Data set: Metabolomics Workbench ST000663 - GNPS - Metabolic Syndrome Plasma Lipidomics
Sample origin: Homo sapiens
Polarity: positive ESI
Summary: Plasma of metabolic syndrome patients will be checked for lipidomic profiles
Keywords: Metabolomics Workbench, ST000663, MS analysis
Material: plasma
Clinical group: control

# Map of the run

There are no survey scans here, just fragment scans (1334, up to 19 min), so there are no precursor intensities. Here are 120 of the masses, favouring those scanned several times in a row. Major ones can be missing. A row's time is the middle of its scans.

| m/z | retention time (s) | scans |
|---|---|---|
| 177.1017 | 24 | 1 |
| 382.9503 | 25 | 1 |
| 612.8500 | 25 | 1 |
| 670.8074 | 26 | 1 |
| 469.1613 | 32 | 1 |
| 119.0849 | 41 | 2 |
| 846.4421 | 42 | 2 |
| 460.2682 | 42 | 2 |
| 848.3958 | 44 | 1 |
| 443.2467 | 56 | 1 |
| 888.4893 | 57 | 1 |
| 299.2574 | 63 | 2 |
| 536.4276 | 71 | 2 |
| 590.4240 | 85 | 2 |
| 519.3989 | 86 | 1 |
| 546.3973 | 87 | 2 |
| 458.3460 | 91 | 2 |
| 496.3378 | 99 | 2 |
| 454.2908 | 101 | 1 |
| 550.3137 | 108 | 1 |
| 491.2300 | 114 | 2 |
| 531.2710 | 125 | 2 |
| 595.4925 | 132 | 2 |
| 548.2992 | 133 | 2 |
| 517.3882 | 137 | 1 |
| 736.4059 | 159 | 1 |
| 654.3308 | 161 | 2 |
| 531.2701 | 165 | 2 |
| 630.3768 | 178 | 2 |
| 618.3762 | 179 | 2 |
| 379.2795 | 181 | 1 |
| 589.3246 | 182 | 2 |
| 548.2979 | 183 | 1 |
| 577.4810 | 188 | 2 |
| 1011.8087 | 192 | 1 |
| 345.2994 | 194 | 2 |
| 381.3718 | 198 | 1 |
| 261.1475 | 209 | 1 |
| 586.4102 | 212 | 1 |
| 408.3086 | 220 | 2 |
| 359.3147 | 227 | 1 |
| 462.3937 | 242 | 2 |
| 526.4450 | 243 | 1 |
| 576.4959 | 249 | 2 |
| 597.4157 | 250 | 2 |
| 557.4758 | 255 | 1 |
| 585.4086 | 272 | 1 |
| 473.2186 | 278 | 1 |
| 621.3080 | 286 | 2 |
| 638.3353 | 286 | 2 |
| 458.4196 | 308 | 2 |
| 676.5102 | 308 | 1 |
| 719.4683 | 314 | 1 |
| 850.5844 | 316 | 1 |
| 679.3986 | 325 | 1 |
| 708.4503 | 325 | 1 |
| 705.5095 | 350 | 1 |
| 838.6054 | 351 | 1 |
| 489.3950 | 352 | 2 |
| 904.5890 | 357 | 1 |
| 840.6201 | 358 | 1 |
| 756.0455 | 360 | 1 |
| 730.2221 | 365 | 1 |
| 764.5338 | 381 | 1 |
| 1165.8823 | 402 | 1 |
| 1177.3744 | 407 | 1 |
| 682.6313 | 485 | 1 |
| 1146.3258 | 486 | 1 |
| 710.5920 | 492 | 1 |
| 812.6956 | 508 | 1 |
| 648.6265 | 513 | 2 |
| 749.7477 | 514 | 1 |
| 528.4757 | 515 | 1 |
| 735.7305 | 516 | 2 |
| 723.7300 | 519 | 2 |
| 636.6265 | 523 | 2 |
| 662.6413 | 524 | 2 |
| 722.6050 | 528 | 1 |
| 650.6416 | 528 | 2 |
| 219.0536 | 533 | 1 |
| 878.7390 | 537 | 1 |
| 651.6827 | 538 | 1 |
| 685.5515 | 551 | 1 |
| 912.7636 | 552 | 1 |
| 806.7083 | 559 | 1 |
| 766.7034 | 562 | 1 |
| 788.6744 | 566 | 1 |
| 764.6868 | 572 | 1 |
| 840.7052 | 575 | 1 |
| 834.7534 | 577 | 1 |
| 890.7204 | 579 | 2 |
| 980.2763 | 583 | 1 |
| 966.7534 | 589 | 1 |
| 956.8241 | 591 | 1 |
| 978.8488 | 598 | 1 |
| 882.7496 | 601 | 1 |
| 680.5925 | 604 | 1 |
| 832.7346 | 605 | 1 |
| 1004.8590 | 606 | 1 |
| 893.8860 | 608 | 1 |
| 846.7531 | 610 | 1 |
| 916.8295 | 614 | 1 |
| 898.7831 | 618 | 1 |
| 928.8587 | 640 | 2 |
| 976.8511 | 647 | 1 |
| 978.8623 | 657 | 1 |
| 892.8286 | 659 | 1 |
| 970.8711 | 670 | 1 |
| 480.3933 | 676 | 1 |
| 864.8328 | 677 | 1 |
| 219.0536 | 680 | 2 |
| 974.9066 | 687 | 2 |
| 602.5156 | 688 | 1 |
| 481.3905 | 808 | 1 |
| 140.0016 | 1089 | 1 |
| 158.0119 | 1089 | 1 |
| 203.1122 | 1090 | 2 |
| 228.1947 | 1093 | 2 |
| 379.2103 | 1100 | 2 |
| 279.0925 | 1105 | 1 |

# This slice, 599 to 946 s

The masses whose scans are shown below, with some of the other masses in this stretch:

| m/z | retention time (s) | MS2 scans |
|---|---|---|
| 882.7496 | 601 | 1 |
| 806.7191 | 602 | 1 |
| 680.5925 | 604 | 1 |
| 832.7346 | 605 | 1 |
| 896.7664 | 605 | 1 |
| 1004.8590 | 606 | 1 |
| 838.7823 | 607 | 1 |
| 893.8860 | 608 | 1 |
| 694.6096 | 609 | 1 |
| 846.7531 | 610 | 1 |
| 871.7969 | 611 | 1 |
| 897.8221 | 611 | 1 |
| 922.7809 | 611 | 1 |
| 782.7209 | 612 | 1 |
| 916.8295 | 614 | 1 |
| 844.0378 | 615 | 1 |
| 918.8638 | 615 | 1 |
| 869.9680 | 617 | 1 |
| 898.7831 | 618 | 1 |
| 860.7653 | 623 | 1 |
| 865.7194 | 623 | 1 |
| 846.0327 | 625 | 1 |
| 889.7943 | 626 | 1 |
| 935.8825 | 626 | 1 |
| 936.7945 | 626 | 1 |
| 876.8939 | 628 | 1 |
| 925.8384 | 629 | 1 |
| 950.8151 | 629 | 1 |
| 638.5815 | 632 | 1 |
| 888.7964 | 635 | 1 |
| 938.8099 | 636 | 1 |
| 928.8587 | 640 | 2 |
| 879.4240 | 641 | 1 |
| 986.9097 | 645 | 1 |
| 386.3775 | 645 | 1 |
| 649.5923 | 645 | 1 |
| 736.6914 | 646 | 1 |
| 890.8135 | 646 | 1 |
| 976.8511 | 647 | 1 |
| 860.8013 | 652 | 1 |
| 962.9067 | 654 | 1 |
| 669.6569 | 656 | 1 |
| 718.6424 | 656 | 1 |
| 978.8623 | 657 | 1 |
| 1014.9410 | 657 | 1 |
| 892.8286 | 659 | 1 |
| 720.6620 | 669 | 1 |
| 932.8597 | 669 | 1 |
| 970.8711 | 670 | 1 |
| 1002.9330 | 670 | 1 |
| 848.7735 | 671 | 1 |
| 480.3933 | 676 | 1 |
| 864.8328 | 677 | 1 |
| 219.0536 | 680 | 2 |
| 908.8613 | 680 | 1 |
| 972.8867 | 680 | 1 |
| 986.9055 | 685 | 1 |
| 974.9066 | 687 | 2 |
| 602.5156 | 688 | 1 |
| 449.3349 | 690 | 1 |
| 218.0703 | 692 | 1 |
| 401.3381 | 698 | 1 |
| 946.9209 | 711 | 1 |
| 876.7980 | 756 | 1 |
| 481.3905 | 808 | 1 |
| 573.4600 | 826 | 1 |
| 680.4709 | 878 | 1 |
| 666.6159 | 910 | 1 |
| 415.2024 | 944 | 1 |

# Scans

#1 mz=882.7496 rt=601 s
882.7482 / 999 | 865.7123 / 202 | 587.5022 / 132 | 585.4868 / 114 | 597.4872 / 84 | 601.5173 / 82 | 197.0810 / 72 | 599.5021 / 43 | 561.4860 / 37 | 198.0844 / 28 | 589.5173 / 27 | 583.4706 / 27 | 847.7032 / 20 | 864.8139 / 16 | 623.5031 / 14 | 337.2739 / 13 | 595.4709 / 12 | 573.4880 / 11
Precursor ion composition C56H100NO6+; no structure assigned.
Peaks:
  197.0810 = C10H13O4+
  337.2739 = C21H37O3+
  561.4860 = C36H65O4+
  573.4880 = C37H65O4+
  583.4706 = C38H63O4+
  585.4868 = C38H65O4+
  587.5022 = C38H67O4+
  589.5173 = C38H69O4+
  595.4709 = C39H63O4+
  597.4872 = C39H65O4+
  599.5021 = C39H67O4+
  601.5173 = C39H69O4+
  623.5031 = C41H67O4+
  882.7482 = C56H100NO6+ (precursor)

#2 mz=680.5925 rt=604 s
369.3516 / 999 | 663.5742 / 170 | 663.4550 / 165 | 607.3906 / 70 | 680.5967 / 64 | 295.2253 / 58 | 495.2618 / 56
C45H78NO3+; most likely C45H74O3 as [M+NH4]+. No structure assigned. Confidence 0.99. Likely class: Steroids and steroid derivatives.
Peaks:
  295.2253 = C18H31O3+
  369.3516 = C27H45+
  663.5742 = C45H75O3+ loss of NH3
  680.5967 = C45H78NO3+ (precursor)

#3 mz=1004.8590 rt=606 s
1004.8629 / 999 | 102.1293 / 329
Ion formula probably C65H114NO6+. This scan alone may not settle the call.

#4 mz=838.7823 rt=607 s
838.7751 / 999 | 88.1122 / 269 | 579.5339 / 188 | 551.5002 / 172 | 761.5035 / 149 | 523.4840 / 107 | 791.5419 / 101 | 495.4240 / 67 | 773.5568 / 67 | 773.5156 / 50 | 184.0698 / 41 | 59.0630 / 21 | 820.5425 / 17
Composition C52H104NO6+; not identified further. This scan alone may not settle the call. Confidence 0.95.
Peaks:
  551.5002 = C35H67O4+
  579.5339 = C37H71O4+

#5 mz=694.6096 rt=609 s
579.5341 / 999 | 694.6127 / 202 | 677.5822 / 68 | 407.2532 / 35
Tentative formulas, best first: C41H80N3O5+, score 0.11.

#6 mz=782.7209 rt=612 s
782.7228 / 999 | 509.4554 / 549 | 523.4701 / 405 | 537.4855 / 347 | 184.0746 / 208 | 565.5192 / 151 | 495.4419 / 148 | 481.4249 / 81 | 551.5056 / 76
The ion is best explained as C48H96NO6+.
Peaks:
  481.4249 = C30H57O4+
  495.4419 = C31H59O4+
  509.4554 = C32H61O4+
  523.4701 = C33H63O4+
  537.4855 = C34H65O4+
  551.5056 = C35H67O4+
  565.5192 = C36H69O4+
  782.7228 = C48H96NO6+ (precursor)

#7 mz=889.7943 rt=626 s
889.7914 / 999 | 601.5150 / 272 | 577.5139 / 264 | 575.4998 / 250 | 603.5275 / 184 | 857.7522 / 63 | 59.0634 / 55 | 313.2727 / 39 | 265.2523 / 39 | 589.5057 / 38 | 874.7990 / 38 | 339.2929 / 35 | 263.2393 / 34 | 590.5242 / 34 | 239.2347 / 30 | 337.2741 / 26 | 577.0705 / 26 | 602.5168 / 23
Ion formula probably C55H105N2O6+. Another ion of the same compound would help confirm this. Confidence 0.80.
Peaks:
  265.2523 = C18H33O+
  313.2727 = C19H37O3+
  337.2741 = C21H37O3+
  339.2929 = C24H37N+•
  575.4998 = C32H67N2O6+
  577.5139 = C32H69N2O6+
  589.5057 = C37H67NO4+•
  601.5150 = C34H69N2O6+
  603.5275 = C34H71N2O6+
  857.7522 = C54H99NO6+•
  889.7914 = C55H105N2O6+ (precursor)

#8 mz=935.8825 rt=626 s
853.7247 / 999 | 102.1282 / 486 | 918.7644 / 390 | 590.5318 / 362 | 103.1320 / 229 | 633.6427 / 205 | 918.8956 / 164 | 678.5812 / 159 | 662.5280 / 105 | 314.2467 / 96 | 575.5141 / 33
Ion formula probably C59H116NO6+. What was isolated is the M+1 isotope of that ion.

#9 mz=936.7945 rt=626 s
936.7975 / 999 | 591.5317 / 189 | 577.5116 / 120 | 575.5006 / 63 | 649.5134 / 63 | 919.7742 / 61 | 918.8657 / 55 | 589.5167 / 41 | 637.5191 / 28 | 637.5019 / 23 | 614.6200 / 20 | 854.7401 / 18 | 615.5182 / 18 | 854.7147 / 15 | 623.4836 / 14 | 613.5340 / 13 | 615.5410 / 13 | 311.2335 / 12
[M+NH4]+ of TG 57:7, C60H102O6 (rule-based lipid annotation). Only the total of carbons and double bonds is known.
Peaks:
  575.5006 = C37H67O4+
  589.5167 = C38H69O4+
  591.5317 = C38H71O4+
  614.6200 = C42H80NO+
  637.5191 = C42H69O4+
  854.7401 = C58H96NO3+
  919.7742 = C60H103O6+ loss of NH3
  936.7975 = C60H106NO6+ (precursor)

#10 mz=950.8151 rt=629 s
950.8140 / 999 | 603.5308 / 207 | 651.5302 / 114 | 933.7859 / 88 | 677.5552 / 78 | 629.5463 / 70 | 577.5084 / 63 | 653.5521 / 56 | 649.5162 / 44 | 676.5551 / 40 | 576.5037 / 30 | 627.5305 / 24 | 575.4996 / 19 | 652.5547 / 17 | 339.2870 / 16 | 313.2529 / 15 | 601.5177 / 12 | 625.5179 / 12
Composition C61H108NO6+; not identified further.

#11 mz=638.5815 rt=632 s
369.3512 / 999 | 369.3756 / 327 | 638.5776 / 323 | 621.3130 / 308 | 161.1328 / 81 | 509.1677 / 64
Level 3: CE 16:2 | C43H72O2 | [M+NH4]+.
Peaks:
  161.1328 = C12H17+
  369.3512 = C27H45+

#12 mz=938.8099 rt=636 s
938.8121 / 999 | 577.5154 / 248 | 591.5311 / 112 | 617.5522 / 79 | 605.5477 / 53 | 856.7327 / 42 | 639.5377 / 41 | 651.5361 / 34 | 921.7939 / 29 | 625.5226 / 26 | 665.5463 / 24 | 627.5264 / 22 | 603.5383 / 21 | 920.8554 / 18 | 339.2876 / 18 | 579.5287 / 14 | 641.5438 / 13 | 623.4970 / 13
Level 3: TG 57:6 | C60H104O6 | [M+NH4]+. Only the total of carbons and double bonds is known.
Peaks:
  339.2876 = C21H39O3+
  605.5477 = C39H73O4+
  617.5522 = C40H73O4+
  625.5226 = C41H69O4+
  639.5377 = C42H71O4+
  651.5361 = C43H71O4+
  856.7327 = C58H96O4+•
  921.7939 = C60H105O6+ loss of NH3
  938.8121 = C60H108NO6+ (precursor)

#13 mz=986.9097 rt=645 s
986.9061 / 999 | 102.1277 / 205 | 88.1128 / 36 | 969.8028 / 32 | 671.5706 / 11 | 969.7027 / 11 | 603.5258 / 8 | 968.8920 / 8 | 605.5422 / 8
Ion formula probably C63H120NO6+. Confidence 0.77.

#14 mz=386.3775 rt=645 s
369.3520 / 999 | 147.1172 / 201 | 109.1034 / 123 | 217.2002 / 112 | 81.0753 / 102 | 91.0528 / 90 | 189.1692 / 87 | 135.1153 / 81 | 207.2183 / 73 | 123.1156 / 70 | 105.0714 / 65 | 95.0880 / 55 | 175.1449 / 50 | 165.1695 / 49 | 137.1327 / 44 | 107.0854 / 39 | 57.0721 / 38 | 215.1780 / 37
Losses from the precursor: NH3 to 369.3520. Tentative formulas, best first: C27H48N+, score 0.56. The first would be C27H47N as [M+H]+. If C27H48N+: fragment formulas: 369.3520 C27H45+, 147.1172 C11H15+, 137.1327 C10H17+.

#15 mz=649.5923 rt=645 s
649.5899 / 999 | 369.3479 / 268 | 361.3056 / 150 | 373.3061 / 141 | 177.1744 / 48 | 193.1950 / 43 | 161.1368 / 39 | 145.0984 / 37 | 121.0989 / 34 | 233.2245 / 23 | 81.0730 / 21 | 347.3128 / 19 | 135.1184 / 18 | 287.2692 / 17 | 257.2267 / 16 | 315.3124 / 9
Ion formula probably C45H77O2+. This scan alone may not settle the call.

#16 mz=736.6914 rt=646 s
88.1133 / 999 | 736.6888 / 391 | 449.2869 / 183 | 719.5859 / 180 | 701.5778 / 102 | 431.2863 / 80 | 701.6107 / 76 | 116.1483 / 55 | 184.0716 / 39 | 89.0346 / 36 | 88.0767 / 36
Ion formula probably C50H90NO2+. This scan alone may not settle the call.

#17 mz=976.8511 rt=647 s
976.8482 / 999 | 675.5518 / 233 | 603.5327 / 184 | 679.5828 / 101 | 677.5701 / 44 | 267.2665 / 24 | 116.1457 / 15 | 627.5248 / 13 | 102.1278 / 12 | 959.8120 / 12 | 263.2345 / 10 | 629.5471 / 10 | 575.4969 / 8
Ion formula probably C60H114NO8+.
Peaks:
  603.5327 = C39H71O4+
  629.5471 = C41H73O4+
  675.5518 = C42H75O6+
  677.5701 = C42H77O6+
  976.8482 = C60H114NO8+ (precursor)

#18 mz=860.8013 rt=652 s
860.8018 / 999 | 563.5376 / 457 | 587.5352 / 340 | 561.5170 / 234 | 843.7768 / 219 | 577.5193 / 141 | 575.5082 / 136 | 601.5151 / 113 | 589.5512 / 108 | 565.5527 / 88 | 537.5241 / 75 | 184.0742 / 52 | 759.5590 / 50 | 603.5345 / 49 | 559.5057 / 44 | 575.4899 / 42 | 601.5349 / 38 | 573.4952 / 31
Ion formula probably C55H106NO5+. Another ion of the same compound would help confirm this. Confidence 0.83.
Peaks:
  537.5241 = C35H69O3+
  559.5057 = C37H67O3+
  563.5376 = C37H71O3+
  565.5527 = C37H73O3+
  577.5193 = C37H69O4+
  603.5345 = C39H71O4+
  843.7768 = C55H103O5+ loss of NH3
  860.8018 = C55H106NO5+ (precursor)

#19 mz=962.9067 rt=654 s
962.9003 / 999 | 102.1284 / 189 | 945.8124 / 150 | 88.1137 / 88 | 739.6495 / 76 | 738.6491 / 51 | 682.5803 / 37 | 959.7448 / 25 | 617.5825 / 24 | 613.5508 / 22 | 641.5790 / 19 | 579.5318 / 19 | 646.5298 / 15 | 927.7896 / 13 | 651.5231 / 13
Ion formula probably C61H120NO6+. This scan alone may not settle the call.

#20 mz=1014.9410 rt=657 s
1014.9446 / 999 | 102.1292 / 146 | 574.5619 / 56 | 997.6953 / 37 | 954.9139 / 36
Ion formula probably C65H124NO6+. This scan alone may not settle the call.

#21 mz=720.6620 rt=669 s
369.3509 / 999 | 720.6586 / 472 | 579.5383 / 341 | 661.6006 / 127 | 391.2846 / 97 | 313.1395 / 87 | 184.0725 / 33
Composition C49H86NO2+; not identified further. This scan alone may not settle the call. Confidence 0.96.
Peaks:
  369.3509 = C27H45+
  579.5383 = C40H69NO+•
  720.6586 = C49H86NO2+ (precursor)

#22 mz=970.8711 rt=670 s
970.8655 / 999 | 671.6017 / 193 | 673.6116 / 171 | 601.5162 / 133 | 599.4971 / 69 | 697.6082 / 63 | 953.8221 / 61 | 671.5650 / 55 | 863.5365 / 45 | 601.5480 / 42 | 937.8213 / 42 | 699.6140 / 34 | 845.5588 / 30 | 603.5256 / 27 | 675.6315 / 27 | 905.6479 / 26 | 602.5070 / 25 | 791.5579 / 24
Lipid: TG 59:4 (C62H112O6, [M+NH4]+).
Peaks:
  601.5162 = C39H69O4+
  603.5256 = C38H69NO4+•
  671.5650 = C43H75O5+
  671.6017 = C44H79O4+
  673.6116 = C44H81O4+
  675.6315 = C44H83O4+
  699.6140 = C45H81NO4+•

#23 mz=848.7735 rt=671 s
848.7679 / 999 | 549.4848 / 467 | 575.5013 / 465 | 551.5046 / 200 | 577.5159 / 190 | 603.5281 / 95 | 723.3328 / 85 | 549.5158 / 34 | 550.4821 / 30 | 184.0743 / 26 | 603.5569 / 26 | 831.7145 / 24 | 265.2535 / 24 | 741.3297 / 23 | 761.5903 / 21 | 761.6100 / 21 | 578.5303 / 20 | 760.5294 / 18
Ion formula probably C53H102NO6+.
Peaks:
  265.2535 = C18H33O+
  549.4848 = C35H65O4+
  550.4821 = C34H64NO4+
  551.5046 = C35H67O4+
  575.5013 = C37H67O4+
  577.5159 = C37H69O4+
  603.5569 = C36H75O6+
  848.7679 = C53H102NO6+ (precursor)

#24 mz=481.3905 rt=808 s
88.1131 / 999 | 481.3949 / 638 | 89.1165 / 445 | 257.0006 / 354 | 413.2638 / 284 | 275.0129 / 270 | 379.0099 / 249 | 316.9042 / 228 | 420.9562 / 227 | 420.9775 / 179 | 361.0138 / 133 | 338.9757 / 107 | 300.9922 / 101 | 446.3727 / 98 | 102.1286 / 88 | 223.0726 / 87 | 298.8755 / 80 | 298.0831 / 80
Fragments with one fitting formula: 102.1286 C6H16N+, 88.1131 C5H14N+.

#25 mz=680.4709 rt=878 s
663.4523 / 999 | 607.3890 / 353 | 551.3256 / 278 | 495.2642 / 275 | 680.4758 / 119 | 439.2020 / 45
Tentative formulas, best first: C35H70NO9S+, score 0.16.

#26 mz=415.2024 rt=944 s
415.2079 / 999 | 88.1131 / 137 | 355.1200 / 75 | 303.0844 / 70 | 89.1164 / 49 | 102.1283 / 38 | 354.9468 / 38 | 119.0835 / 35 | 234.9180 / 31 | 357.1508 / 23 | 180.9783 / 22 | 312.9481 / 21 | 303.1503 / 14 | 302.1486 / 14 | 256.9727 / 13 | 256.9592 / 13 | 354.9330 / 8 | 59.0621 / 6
Fragments with one fitting formula: 102.1283 C6H16N+, 88.1131 C5H14N+.

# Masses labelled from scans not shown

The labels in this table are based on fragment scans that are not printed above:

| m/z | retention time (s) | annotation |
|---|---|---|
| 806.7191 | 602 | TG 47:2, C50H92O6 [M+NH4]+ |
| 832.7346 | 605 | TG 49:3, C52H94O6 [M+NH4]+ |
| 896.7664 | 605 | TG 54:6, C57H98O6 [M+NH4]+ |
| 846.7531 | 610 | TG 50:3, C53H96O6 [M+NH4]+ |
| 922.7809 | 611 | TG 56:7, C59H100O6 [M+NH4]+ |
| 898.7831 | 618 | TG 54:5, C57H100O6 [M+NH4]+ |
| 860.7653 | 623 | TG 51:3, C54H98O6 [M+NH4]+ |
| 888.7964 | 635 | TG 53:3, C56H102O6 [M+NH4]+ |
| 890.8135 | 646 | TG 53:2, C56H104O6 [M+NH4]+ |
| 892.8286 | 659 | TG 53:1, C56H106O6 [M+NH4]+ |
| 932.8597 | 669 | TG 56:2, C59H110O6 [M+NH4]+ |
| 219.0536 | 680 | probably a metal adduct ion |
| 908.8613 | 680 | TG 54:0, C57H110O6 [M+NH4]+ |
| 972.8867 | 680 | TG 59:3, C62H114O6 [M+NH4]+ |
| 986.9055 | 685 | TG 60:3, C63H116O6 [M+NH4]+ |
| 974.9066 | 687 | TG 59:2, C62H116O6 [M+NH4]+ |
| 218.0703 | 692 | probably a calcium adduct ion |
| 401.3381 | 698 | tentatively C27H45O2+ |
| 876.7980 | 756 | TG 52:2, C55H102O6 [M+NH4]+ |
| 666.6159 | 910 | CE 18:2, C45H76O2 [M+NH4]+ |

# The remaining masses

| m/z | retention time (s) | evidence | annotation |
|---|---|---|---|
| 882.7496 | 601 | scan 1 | C56H100NO6+ |
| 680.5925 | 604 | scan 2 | probably C45H74O3 [M+NH4]+ |
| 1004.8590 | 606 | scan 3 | tentatively C65H114NO6+ |
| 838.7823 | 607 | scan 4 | probably C52H104NO6+ |
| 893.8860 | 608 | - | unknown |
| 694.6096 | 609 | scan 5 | unknown |
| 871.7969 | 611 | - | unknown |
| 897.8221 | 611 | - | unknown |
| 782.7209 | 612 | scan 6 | C48H96NO6+ |
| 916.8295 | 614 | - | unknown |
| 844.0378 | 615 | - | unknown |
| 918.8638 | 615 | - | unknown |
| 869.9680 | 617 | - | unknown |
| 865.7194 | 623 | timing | probably [M+Na]+ of the molecule that gives 860.7653 (TG 51:3) |
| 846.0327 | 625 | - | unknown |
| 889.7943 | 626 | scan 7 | tentatively C55H105N2O6+ |
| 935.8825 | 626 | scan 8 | perhaps an isotope peak of C59H116NO6+ |
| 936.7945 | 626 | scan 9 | TG 57:7, C60H102O6 [M+NH4]+ |
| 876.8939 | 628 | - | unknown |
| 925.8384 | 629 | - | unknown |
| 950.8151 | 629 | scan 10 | probably C61H108NO6+ |
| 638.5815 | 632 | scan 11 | CE 16:2, C43H72O2 [M+NH4]+ |
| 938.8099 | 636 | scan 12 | TG 57:6, C60H104O6 [M+NH4]+ |
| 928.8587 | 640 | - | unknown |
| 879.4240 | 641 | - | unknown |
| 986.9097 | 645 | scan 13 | tentatively C63H120NO6+ |
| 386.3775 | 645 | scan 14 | unknown |
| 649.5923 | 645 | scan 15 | tentatively C45H77O2+ |
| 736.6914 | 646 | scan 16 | tentatively C50H90NO2+ |
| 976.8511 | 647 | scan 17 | tentatively C60H114NO8+ |
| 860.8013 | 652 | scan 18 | tentatively C55H106NO5+ |
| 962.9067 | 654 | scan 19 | tentatively C61H120NO6+ |
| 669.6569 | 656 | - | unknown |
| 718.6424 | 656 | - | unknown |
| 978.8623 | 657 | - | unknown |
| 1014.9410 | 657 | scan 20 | tentatively C65H124NO6+ |
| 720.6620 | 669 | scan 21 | probably C49H86NO2+ |
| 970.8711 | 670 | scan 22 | TG 59:4, C62H112O6 [M+NH4]+ |
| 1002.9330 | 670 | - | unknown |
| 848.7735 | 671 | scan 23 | tentatively C53H102NO6+ |
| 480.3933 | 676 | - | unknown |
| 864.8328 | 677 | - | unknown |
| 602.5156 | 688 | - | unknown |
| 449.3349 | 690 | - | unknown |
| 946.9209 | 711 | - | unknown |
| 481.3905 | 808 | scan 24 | unknown |
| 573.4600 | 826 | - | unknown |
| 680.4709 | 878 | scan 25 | unknown |
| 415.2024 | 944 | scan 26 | unknown |

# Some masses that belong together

- At 623 s, 2 masses probably come from one molecule, TG 51:3 (C54H98O6): 860.7653 [M+NH4]+ and 865.7194 [M+Na]+.